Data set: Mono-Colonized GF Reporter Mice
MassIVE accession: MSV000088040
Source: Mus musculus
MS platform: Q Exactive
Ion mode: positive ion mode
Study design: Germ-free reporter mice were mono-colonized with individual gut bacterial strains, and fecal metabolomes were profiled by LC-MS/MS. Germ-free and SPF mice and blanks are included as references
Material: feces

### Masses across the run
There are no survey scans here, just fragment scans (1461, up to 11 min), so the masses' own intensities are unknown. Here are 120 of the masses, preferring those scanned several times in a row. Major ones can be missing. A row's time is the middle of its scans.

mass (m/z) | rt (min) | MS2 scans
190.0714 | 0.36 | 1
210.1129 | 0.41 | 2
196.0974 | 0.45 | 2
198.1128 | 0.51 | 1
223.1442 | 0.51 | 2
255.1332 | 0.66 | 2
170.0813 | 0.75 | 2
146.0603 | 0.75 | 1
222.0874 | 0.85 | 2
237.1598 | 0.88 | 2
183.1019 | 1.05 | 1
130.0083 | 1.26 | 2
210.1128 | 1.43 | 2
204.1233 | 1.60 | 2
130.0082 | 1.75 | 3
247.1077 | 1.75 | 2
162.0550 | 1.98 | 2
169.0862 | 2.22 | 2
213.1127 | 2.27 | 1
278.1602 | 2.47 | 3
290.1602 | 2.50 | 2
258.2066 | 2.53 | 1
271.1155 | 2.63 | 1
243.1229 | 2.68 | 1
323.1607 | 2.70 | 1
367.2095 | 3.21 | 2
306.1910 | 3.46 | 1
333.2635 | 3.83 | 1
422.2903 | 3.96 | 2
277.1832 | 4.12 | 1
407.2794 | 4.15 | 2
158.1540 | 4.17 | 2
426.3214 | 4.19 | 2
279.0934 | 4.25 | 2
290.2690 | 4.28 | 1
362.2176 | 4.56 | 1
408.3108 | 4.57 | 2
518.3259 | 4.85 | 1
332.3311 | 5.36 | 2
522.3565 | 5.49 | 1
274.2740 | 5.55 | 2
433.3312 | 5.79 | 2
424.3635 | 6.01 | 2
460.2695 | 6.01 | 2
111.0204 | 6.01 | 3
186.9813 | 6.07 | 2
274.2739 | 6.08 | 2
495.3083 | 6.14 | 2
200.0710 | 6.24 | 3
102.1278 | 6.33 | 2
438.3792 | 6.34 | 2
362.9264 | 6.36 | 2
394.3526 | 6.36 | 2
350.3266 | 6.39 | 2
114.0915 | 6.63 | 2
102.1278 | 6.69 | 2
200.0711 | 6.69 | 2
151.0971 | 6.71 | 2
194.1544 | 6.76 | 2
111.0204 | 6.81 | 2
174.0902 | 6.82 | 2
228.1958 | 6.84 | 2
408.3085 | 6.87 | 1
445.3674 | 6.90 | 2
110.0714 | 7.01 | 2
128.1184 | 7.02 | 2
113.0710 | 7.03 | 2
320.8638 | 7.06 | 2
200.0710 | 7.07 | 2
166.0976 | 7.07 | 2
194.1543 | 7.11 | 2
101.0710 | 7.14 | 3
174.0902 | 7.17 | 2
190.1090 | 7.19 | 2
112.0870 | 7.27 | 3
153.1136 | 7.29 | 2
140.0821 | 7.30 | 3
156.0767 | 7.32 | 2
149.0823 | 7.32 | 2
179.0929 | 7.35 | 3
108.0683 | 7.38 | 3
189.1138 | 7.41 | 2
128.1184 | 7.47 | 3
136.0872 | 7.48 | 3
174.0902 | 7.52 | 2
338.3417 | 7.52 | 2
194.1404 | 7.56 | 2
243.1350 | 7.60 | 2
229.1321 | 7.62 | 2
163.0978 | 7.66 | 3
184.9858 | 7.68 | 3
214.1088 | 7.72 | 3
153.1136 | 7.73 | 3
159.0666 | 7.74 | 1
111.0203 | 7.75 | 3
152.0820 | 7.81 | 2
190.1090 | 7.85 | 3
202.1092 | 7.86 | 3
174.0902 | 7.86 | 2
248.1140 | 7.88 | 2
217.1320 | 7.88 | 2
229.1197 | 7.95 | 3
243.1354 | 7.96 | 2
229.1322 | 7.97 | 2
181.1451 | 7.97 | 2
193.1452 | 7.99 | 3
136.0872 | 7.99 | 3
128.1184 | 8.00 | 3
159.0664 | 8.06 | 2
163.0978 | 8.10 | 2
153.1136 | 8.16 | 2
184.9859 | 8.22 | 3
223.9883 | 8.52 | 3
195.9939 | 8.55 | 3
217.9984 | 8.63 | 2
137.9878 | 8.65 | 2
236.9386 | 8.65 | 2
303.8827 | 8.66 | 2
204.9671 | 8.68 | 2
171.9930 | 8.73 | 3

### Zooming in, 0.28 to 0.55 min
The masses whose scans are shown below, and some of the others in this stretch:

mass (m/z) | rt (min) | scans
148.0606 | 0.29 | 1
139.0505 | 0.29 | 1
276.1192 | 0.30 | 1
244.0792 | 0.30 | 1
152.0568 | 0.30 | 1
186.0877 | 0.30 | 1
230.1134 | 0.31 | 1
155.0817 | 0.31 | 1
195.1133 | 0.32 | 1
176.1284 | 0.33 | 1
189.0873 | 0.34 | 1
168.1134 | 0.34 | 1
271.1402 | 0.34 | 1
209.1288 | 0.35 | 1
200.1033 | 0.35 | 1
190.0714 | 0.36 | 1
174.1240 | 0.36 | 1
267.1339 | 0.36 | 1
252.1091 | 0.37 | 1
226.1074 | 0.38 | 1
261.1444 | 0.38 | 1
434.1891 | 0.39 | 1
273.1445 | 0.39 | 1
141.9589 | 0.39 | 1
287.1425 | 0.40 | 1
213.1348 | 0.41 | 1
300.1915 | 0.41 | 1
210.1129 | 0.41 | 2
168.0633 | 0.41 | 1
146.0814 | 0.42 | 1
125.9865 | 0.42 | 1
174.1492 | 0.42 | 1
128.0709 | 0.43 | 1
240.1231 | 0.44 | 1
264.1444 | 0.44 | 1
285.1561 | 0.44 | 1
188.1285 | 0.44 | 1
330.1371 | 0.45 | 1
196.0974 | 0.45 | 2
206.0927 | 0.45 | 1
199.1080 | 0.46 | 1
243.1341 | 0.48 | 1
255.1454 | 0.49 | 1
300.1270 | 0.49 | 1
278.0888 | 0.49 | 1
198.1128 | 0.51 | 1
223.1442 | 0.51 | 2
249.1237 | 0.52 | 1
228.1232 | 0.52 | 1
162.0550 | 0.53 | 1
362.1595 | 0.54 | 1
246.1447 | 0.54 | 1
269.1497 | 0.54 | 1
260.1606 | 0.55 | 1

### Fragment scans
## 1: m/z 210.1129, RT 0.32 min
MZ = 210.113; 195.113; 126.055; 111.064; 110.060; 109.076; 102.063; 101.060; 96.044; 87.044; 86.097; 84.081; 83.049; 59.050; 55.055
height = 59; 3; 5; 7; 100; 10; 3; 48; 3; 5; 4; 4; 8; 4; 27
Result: Composition C11H16NO3+; not identified further.
Possible structures for C11H15NO3 [M+H]+ (probability): 6% 5-(4-methyl-2-oxo-1-pyridinyl)pentanoic acid, Cc1ccn(CCCCC(=O)O)c(=O)c1; 4% 5-(3-methyl-2-oxo-1-pyridinyl)pentanoic acid, Cc1cccn(CCCCC(=O)O)c1=O; 90% not listed
Annotated peaks: 210.113: C11H16NO3+ (precursor); 126.055: C6H8NO2+ loss of C5H8O; 110.060: C6H8NO+; 101.060: C5H9O2+; 87.044: C4H7O2+; 83.049: C5H7O+; 59.050: C3H7O+; 55.055: C4H7+

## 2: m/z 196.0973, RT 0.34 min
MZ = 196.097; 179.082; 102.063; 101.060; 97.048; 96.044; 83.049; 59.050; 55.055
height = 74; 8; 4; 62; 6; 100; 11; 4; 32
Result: Composition C10H14NO3+; not identified further.
Possible structures for C10H13NO3 [M+H]+ (probability): 14% 5-(4-oxo-1-pyridinyl)pentanoic acid, O=C(O)CCCCn1ccc(=O)cc1; 3% O=C([O-])CCCC[n+]1cccc(O)c1 (in silico); 83% not listed
Annotated peaks: 196.097: C10H14NO3+ (precursor); 101.060: C5H9O2+ loss of C5H5NO; 96.044: C5H6NO+; 83.049: C5H7O+; 59.050: C3H7O+; 55.055: C4H7+

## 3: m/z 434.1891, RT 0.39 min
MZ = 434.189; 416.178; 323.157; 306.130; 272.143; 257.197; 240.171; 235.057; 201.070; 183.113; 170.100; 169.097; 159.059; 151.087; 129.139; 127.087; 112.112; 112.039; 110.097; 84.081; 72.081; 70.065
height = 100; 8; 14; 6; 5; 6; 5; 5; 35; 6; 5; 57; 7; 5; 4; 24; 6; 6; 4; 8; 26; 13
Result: Ion C17H32N5O4S2+, likely [M+H]+ of C17H31N5O4S2; structure open. Likely class: Carboxylic acids and derivatives.
Annotated peaks: 434.189: C17H32N5O4S2+ (precursor); 416.178: C17H30N5O3S2+ loss of H2O; 323.157: C12H27N4O2S2+; 306.130: C12H24N3O2S2+; 272.143: C12H22N3O2S+; 257.197: C12H25N4O2+; 240.171: C12H22N3O2+; 183.113: C9H15N2O2+; 169.097: C8H13N2O2+; 159.059: C6H11N2OS+; 151.087: C8H11N2O+; 129.139: C7H17N2+; 127.087: C6H11N2O+; 112.112: C7H14N+; 112.039: C5H6NO2+; 110.097: C7H12N+; 84.081: C5H10N+; 72.081: C4H10N+; 70.065: C4H8N+

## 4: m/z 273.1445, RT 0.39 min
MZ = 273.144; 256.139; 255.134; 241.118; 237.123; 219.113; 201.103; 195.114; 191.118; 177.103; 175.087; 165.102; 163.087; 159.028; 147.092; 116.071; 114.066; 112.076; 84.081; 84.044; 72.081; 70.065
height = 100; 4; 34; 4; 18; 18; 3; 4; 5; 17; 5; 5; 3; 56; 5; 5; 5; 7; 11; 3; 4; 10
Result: Ion C12H21N2O5+, likely [M+H]+ of C12H20N2O5; structure open. Likely class: Diazines.
Possible structures for C12H20N2O5 [M+H]+ (probability): 6% 4-[5-(3,4-dihydroxybutyl)pyrazin-2-yl]butane-1,2,3-triol, OCC(O)CCc1cnc(CC(O)C(O)CO)cn1; 5% 1-[6-(4-hydroxybutyl)pyrazin-2-yl]butane-1,2,3,4-tetrol, OCCCCc1cncc(C(O)C(O)C(O)CO)n1; 89% not listed
Annotated peaks: 273.144: C12H21N2O5+ (precursor); 255.134: C12H19N2O4+ loss of H2O; 241.118: C11H17N2O4+ loss of CH4O; 237.123: C12H17N2O3+ loss of 2 H2O; 219.113: C12H15N2O2+ loss of 3 H2O; 201.103: C12H13N2O+; 195.114: C10H15N2O2+ loss of C2H6O3; 191.118: C11H15N2O+; 177.103: C10H13N2O+; 175.087: C10H11N2O+; 165.102: C9H13N2O+; 163.087: C9H11N2O+; 147.092: C9H11N2+; 116.071: C5H10NO2+; 112.076: C6H10NO+; 84.081: C5H10N+; 84.044: C4H6NO+; 72.081: C4H10N+; 70.065: C4H8N+

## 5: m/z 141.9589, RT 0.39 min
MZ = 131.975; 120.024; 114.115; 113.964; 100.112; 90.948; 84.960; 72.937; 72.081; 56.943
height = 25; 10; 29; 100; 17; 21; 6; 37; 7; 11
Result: Reads as inorganic or metal-containing ion.

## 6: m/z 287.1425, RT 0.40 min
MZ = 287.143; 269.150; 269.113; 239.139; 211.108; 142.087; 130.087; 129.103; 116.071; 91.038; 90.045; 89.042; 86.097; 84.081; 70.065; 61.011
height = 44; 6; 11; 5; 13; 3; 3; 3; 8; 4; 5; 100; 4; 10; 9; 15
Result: Tentative composition C13H23N2O3S+.
Annotated peaks: 287.143: C13H23N2O3S+ (precursor); 239.139: C12H19N2O3+ loss of CH4S; 211.108: C10H15N2O3+ loss of C3H8S; 116.071: C5H10NO2+; 89.042: C4H9S+; 84.081: C5H10N+; 70.065: C4H8N+; 61.011: C2H5S+

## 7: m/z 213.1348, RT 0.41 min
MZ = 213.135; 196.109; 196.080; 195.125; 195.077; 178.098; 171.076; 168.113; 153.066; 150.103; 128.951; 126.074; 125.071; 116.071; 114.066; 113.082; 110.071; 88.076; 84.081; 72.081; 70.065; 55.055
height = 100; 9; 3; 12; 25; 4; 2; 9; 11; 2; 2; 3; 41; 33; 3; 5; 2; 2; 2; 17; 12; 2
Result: Ion C9H17N4O2+, likely [M+H]+ of C9H16N4O2; structure open.
Annotated peaks: 213.135: C9H17N4O2+ (precursor); 196.109: C9H14N3O2+ loss of NH3; 195.125: C9H15N4O+ loss of H2O; 178.098: C9H12N3O+ loss of H2O + NH3; 168.113: C8H14N3O+ loss of CH3NO; 153.066: C7H9N2O2+ loss of C2H8N2; 150.103: C8H12N3+ loss of CH5NO2; 125.071: C6H9N2O+ loss of C3H8N2O; 116.071: C5H10NO2+ loss of C4H7N3; 114.066: C4H8N3O+ loss of C5H9NO; 113.082: C4H9N4+; 110.071: C5H8N3+; 88.076: C4H10NO+; 84.081: C5H10N+; 72.081: C4H10N+; 70.065: C4H8N+; 55.055: C4H7+

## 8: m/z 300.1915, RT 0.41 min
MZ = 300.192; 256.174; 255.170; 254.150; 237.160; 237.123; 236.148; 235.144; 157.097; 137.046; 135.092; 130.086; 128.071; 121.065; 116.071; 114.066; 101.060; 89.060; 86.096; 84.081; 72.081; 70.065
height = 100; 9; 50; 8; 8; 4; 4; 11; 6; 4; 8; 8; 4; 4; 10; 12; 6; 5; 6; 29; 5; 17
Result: Neutral losses: CH3NO to 255.170, C2H6O to 254.150. Low-mass fragments fit 157.097 C7H13N2O2+, 135.092 C8H11N2+, 130.086 C6H12NO2+, 128.071 C6H10NO2+, 121.065 C8H9O+, 116.071 C5H10NO2+, 114.066 C4H8N3O+, 101.060 C5H9O2+, 89.060 C4H9O2+, 86.096 C5H12N+, 84.081 C5H10N+, 72.081 C4H10N+, 70.065 C4H8N+. Ranked ion formulas (unconfirmed): C14H26N3O4+, score 0.41. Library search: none.

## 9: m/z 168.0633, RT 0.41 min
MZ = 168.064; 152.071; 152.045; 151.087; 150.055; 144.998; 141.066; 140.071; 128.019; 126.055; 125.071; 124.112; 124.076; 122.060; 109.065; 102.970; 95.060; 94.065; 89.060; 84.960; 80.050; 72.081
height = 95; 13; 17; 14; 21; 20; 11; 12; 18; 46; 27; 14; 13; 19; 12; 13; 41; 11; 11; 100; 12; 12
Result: Composition C6H11NNaO3+; not identified further. Another ion of the same compound would help confirm this.

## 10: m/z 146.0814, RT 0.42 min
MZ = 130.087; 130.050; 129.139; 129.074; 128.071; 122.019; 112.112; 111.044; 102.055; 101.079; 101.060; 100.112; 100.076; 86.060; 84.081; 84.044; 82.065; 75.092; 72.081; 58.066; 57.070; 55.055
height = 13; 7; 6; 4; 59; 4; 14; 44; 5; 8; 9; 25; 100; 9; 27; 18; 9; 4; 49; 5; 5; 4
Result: Ion C6H12NO3+, likely [M+H]+ of C6H11NO3; structure open.
Possible structures for C6H11NO3 [M+H]+ (probability): 17% adipamic acid, NC(=O)CCCCC(=O)O; 83% not listed
Annotated peaks: 130.050: C5H8NO3+ loss of CH4; 128.071: C6H10NO2+ loss of H2O; 111.044: C6H7O2+ loss of H2O + NH3; 102.055: C4H8NO2+ loss of C2H4O; 101.060: C5H9O2+ loss of CH3NO; 100.076: C5H10NO+ loss of CH2O2; 86.060: C4H8NO+ loss of C2H4O2; 84.081: C5H10N+ loss of CH2O3; 84.044: C4H6NO+ loss of C2H6O2; 82.065: C5H8N+ loss of CH2O2 + H2O; 72.081: C4H10N+ loss of C2H2O3; 58.066: C3H8N+ loss of C3H4O3; 57.070: C4H9+ loss of C2H3NO3

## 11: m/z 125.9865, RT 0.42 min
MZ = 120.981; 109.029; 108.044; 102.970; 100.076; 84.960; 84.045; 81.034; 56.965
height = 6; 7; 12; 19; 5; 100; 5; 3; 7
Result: Probably not a sample metabolite as such: calcium adduct ion, CaC3H4NO2+.

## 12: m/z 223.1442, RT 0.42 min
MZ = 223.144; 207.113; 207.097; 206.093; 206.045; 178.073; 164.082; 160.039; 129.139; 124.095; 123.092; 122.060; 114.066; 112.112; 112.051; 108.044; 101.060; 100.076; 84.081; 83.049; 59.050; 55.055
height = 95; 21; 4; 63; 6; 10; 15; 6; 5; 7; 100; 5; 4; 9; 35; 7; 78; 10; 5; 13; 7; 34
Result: Composition C12H19N2O2+; not identified further.
Annotated peaks: 223.144: C12H19N2O2+ (precursor); 207.113: C11H15N2O2+ loss of CH4; 123.092: C7H11N2+; 122.060: C7H8NO+; 112.112: C7H14N+; 108.044: C6H6NO+; 101.060: C5H9O2+; 100.076: C5H10NO+; 84.081: C5H10N+; 83.049: C5H7O+; 59.050: C3H7O+; 55.055: C4H7+

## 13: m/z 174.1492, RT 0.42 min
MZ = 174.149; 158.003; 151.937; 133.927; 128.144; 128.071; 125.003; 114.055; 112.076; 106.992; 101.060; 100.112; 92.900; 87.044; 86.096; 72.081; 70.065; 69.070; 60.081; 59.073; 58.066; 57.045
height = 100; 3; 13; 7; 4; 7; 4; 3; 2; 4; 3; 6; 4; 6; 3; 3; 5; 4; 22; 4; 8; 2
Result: Composition C9H20NO2+; not identified further.
Annotated peaks: 174.149: C9H20NO2+ (precursor); 128.144: C8H18N+ loss of CH2O2; 112.076: C6H10NO+; 101.060: C5H9O2+ loss of C4H11N; 100.112: C6H14N+ loss of C3H6O2; 87.044: C4H7O2+ loss of C5H13N; 86.096: C5H12N+ loss of C4H8O2; 72.081: C4H10N+; 70.065: C4H8N+; 69.070: C5H9+; 60.081: C3H10N+; 58.066: C3H8N+

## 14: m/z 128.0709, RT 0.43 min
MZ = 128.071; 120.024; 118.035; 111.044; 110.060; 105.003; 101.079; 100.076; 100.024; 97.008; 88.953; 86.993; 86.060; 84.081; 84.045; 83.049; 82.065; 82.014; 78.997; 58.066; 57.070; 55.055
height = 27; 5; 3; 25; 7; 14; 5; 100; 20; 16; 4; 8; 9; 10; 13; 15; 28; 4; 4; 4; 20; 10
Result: Elutes with scan 10, and the two masses fit one molecule, C6H11NO3, as [M+H]+ there and [M+H-H2O]+ here. So this ion is probably C6H10NO2+.
Possible structures for C6H11NO3 [M+H-H2O]+ (probability): 29% adipamic acid, NC(=O)CCCCC(=O)O; 71% not listed
Annotated peaks: 128.071: C6H10NO2+ (precursor); 111.044: C6H7O2+ loss of NH3; 110.060: C6H8NO+ loss of H2O; 100.076: C5H10NO+ loss of CO; 86.060: C4H8NO+ loss of C2H2O; 84.081: C5H10N+ loss of CO2; 84.045: C4H6NO+ loss of C2H4O; 83.049: C5H7O+ loss of CH3NO; 82.065: C5H8N+ loss of CH2O2; 58.066: C3H8N+ loss of C3H2O2; 57.070: C4H9+ loss of C2HNO2; 55.055: C4H7+ loss of C2H3NO2

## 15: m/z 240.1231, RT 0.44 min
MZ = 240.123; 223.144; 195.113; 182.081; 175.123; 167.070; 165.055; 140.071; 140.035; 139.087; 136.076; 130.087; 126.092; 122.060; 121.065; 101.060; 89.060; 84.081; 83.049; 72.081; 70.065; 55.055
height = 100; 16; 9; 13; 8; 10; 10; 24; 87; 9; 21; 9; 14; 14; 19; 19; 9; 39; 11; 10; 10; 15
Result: Composition C12H18NO4+; not identified further.
Possible structures for C12H17NO4 [M+H]+ (probability): 13% O=C(O)C1(NCc2ccc(CO)o2)CCCC1; 87% not listed
Annotated peaks: 240.123: C12H18NO4+ (precursor); 182.081: C9H12NO3+ loss of C3H6O; 167.070: C9H11O3+ loss of C3H7NO; 165.055: C9H9O3+ loss of C3H9NO; 140.071: C7H10NO2+; 140.035: C6H6NO3+; 136.076: C8H10NO+; 130.087: C6H12NO2+; 126.092: C7H12NO+; 122.060: C7H8NO+; 121.065: C8H9O+; 101.060: C5H9O2+; 89.060: C4H9O2+; 84.081: C5H10N+; 83.049: C5H7O+; 72.081: C4H10N+; 70.065: C4H8N+; 55.055: C4H7+

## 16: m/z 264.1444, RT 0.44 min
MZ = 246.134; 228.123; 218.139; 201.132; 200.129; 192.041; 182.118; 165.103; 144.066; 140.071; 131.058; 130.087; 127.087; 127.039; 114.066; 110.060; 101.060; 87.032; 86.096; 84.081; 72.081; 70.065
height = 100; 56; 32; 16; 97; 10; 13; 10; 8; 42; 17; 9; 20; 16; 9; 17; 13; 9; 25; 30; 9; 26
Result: Ion C11H22NO6+, likely [M+H]+ of C11H21NO6; structure open. Likely class: Carboxylic acids and derivatives.
Possible structures for C11H21NO6 [M+H]+ (probability): 42% CC(C)CC(NCC(=O)C(O)C(O)CO)C(=O)O; 6% CC(C)CC(NCC1(O)OCC(O)C1O)C(=O)O (in silico); 4% CCC(C)C(NCC(=O)C(O)C(O)CO)C(=O)O; 48% not listed
Annotated peaks: 246.134: C11H20NO5+ loss of H2O; 228.123: C11H18NO4+ loss of 2 H2O; 218.139: C10H20NO4+ loss of CH2O2; 200.129: C10H18NO3+ loss of CH2O2 + H2O; 182.118: C10H16NO2+; 144.066: C6H10NO3+; 140.071: C7H10NO2+; 130.087: C6H12NO2+; 127.039: C6H7O3+; 110.060: C6H8NO+; 101.060: C5H9O2+; 86.096: C5H12N+; 84.081: C5H10N+; 72.081: C4H10N+; 70.065: C4H8N+

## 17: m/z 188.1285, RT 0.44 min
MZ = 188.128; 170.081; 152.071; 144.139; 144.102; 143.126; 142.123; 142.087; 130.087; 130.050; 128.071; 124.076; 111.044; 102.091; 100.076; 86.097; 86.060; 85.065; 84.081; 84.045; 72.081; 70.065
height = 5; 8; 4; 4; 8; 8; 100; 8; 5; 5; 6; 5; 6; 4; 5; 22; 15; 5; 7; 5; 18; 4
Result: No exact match. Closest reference: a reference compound, CCC=CC(=O)NC(C(=O)O)C(C)C ([M+H]+ 200.1281), shifted by -12.0000 (-C). Likely C9H17NO3, observed as [M+H]+. The scaffold is a hypothesis.
Annotated peaks: 188.128: C9H18NO3+ (precursor); 144.102: C7H14NO2+ loss of C2H4O; 142.123: C8H16NO+ loss of CH2O2; 142.087: C7H12NO2+ loss of C2H6O; 128.071: C6H10NO2+ loss of C3H8O; 124.076: C7H10NO+; 100.076: C5H10NO+ loss of C4H8O2; 86.097: C5H12N+; 86.060: C4H8NO+; 84.081: C5H10N+; 84.045: C4H6NO+; 72.081: C4H10N+; 70.065: C4H8N+

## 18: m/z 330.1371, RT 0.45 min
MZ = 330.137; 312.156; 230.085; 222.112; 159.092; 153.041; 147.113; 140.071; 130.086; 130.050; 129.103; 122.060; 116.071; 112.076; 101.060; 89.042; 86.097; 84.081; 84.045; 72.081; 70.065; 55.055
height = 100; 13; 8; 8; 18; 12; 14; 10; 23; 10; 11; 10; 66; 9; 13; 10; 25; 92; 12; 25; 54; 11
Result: Low-mass fragments fit 159.092 C10H11N2+, 147.113 C6H15N2O2+, 140.071 C7H10NO2+, 130.086 C6H12NO2+, 130.050 C5H8NO3+, 129.103 C6H13N2O+, 122.060 C7H8NO+, 116.071 C5H10NO2+, 112.076 C6H10NO+, 101.060 C5H9O2+, 86.097 C5H12N+, 84.081 C5H10N+, 84.045 C4H6NO+, 72.081 C4H10N+, 70.065 C4H8N+, 55.055 C4H7+. No confident formula. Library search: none.

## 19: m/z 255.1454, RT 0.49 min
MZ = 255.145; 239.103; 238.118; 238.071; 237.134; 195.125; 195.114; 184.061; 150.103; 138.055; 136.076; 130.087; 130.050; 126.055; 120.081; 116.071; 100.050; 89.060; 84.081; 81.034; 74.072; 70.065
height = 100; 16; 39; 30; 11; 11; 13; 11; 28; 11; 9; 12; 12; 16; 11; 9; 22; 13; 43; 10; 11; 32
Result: Tentative composition C11H19N4O3+.
Annotated peaks: 255.145: C11H19N4O3+ (precursor); 238.118: C11H16N3O3+ loss of NH3; 237.134: C11H17N4O2+ loss of H2O; 195.125: C9H15N4O+ loss of C2H4O2; 195.114: C10H15N2O2+ loss of CH4N2O; 150.103: C8H12N3+; 138.055: C7H8NO2+; 136.076: C8H10NO+; 130.087: C6H12NO2+; 130.050: C5H8NO3+; 126.055: C6H8NO2+; 120.081: C8H10N+; 116.071: C5H10NO2+; 100.050: C3H6N3O+; 84.081: C5H10N+; 81.034: C5H5O+; 70.065: C4H8N+

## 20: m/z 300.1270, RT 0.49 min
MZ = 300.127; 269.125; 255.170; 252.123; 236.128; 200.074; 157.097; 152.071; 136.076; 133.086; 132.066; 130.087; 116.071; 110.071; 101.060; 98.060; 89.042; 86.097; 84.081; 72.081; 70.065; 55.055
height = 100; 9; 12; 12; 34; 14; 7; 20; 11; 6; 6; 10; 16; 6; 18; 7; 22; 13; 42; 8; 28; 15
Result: Neutral losses: CH4S to 252.123. Low-mass fragments fit 152.071 C8H10NO2+, 136.076 C8H10NO+, 133.086 C6H13O3+, 132.066 C5H10NO3+, 130.087 C6H12NO2+, 116.071 C5H10NO2+, 110.071 C5H8N3+, 101.060 C5H9O2+, 98.060 C5H8NO+, 86.097 C5H12N+, 84.081 C5H10N+, 72.081 C4H10N+, 70.065 C4H8N+, 55.055 C4H7+. Ranked ion formulas (unconfirmed): C14H22NO4S+, score 0.42. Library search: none.

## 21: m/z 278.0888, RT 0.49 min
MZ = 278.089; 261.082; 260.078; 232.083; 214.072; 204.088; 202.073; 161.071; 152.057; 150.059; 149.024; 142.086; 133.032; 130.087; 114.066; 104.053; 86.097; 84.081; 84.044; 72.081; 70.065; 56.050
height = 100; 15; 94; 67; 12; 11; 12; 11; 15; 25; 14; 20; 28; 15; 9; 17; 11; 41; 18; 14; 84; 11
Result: Neutral losses: H2O to 260.078, CH2O2 to 232.083, CH2O2 + H2O to 214.072, C2H2O3 to 204.088. Ranked ion formulas (unconfirmed): C11H20NO3S2+, score 0.57; C11H12N5O4+, score 0.18. Top candidate: [M+H]+ of C11H19NO3S2. Assuming C11H20NO3S2+: assigned product ions: 260.078 C11H18NO2S2+, 232.083 C10H18NOS2+, 214.072 C10H16NS2+, 204.088 C9H18NS2+, 152.057 C5H14NS2+, 150.059 C5H12NO2S+, 149.024 C8H5O3+, 142.086 C7H12NO2+, 133.032 C5H9O2S+, 130.087 C6H12NO2+, 104.053 C4H10NS+, 86.097 C5H12N+, 84.081 C5H10N+, 84.044 C4H6NO+, 72.081 C4H10N+, 70.065 C4H8N+, 56.050 C3H6N+. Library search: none.

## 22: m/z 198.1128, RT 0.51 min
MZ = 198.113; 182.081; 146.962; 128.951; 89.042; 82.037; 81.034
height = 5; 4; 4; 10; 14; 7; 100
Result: Composition C10H16NO3+; not identified further.
Annotated peaks: 198.113: C10H16NO3+ (precursor); 81.034: C5H5O+

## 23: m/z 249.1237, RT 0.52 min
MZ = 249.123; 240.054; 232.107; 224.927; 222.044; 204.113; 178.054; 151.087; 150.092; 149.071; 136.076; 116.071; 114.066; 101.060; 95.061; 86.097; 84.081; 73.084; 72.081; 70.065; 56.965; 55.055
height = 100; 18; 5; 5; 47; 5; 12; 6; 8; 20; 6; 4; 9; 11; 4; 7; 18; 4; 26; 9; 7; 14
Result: Low-mass fragments fit 151.087 C8H11N2O+, 150.092 C9H12NO+, 136.076 C8H10NO+, 116.071 C5H10NO2+, 114.066 C4H8N3O+, 101.060 C5H9O2+, 95.061 C5H7N2+, 86.097 C5H12N+, 84.081 C5H10N+, 72.081 C4H10N+, 70.065 C4H8N+, 55.055 C4H7+. No confident formula. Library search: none.

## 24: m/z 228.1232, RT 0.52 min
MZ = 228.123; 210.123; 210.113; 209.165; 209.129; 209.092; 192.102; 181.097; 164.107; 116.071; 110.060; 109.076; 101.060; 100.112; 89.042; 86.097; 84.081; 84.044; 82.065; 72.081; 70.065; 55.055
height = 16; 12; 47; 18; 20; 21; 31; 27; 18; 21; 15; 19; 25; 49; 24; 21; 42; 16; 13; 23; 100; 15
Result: Composition C11H18NO4+; not identified further.
Annotated peaks: 228.123: C11H18NO4+ (precursor); 210.113: C11H16NO3+ loss of H2O; 192.102: C11H14NO2+ loss of 2 H2O; 164.107: C10H14NO+ loss of CH2O2 + H2O; 116.071: C5H10NO2+; 110.060: C6H8NO+; 101.060: C5H9O2+; 100.112: C6H14N+; 86.097: C5H12N+; 84.081: C5H10N+; 84.044: C4H6NO+; 82.065: C5H8N+; 72.081: C4H10N+; 70.065: C4H8N+; 55.055: C4H7+

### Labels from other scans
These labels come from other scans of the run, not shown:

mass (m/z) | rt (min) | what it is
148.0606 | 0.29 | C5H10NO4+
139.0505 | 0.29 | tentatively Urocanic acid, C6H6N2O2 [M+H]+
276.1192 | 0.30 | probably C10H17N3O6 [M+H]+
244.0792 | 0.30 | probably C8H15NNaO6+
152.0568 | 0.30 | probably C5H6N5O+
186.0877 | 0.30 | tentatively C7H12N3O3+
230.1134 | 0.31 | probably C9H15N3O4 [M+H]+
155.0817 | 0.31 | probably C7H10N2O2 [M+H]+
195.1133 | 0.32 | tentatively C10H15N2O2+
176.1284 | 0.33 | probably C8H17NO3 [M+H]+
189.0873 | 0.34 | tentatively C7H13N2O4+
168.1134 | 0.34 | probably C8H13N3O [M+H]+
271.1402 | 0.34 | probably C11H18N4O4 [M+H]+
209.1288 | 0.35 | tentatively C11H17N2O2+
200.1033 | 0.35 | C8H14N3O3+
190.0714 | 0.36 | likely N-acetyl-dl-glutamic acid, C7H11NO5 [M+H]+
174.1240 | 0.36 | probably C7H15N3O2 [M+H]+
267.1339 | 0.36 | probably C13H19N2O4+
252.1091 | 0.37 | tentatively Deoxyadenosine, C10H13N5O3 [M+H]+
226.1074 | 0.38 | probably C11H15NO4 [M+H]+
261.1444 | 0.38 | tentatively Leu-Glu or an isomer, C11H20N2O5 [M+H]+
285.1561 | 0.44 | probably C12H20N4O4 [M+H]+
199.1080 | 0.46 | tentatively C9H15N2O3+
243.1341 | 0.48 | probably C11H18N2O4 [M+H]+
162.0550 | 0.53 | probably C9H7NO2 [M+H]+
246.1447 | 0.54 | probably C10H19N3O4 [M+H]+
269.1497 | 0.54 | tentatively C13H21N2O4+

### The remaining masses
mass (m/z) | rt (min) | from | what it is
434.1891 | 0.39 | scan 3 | probably C17H31N5O4S2 [M+H]+
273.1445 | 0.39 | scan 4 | probably C12H20N2O5 [M+H]+
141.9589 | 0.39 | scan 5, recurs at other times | probably an inorganic or metal-containing ion (perhaps background, or a peak's tail)
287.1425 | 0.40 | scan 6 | tentatively C13H23N2O3S+
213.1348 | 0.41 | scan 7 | probably C9H16N4O2 [M+H]+
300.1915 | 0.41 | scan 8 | not assigned
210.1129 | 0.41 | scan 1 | C11H16NO3+
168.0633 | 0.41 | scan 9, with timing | probably [M+Na]+ of the molecule that gives 146.0814 (C6H11NO3)
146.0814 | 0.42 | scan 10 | probably C6H11NO3 [M+H]+
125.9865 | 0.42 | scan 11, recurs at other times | probably a calcium adduct ion (perhaps background, or a peak's tail)
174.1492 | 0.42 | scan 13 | C9H20NO2+
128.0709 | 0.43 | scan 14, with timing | probably [M+H-H2O]+ of the molecule that gives 146.0814 (C6H11NO3)
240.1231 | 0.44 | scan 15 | C12H18NO4+
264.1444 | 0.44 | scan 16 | probably C11H21NO6 [M+H]+
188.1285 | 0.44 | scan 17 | probably C9H17NO3 [M+H]+
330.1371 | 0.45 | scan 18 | not assigned
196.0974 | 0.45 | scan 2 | C10H14NO3+
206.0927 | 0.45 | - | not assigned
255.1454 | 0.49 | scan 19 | tentatively C11H19N4O3+
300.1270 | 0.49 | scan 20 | not assigned
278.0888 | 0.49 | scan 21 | not assigned
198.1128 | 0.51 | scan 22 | C10H16NO3+
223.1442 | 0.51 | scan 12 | C12H19N2O2+
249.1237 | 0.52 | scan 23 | not assigned
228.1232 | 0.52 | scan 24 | C11H18NO4+
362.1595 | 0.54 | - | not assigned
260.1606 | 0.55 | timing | probably [M+NH4]+ of the molecule that gives 243.1341 (C11H18N2O4)

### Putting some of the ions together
- At 0.42 min, 3 masses probably come from one molecule, C6H11NO3: 146.0814 [M+H]+, 168.0633 [M+Na]+ and 128.0709 [M+H-H2O]+.
- At 0.48 min, 2 masses probably come from one molecule, C11H18N2O4: 243.1341 [M+H]+ and 260.1606 [M+NH4]+.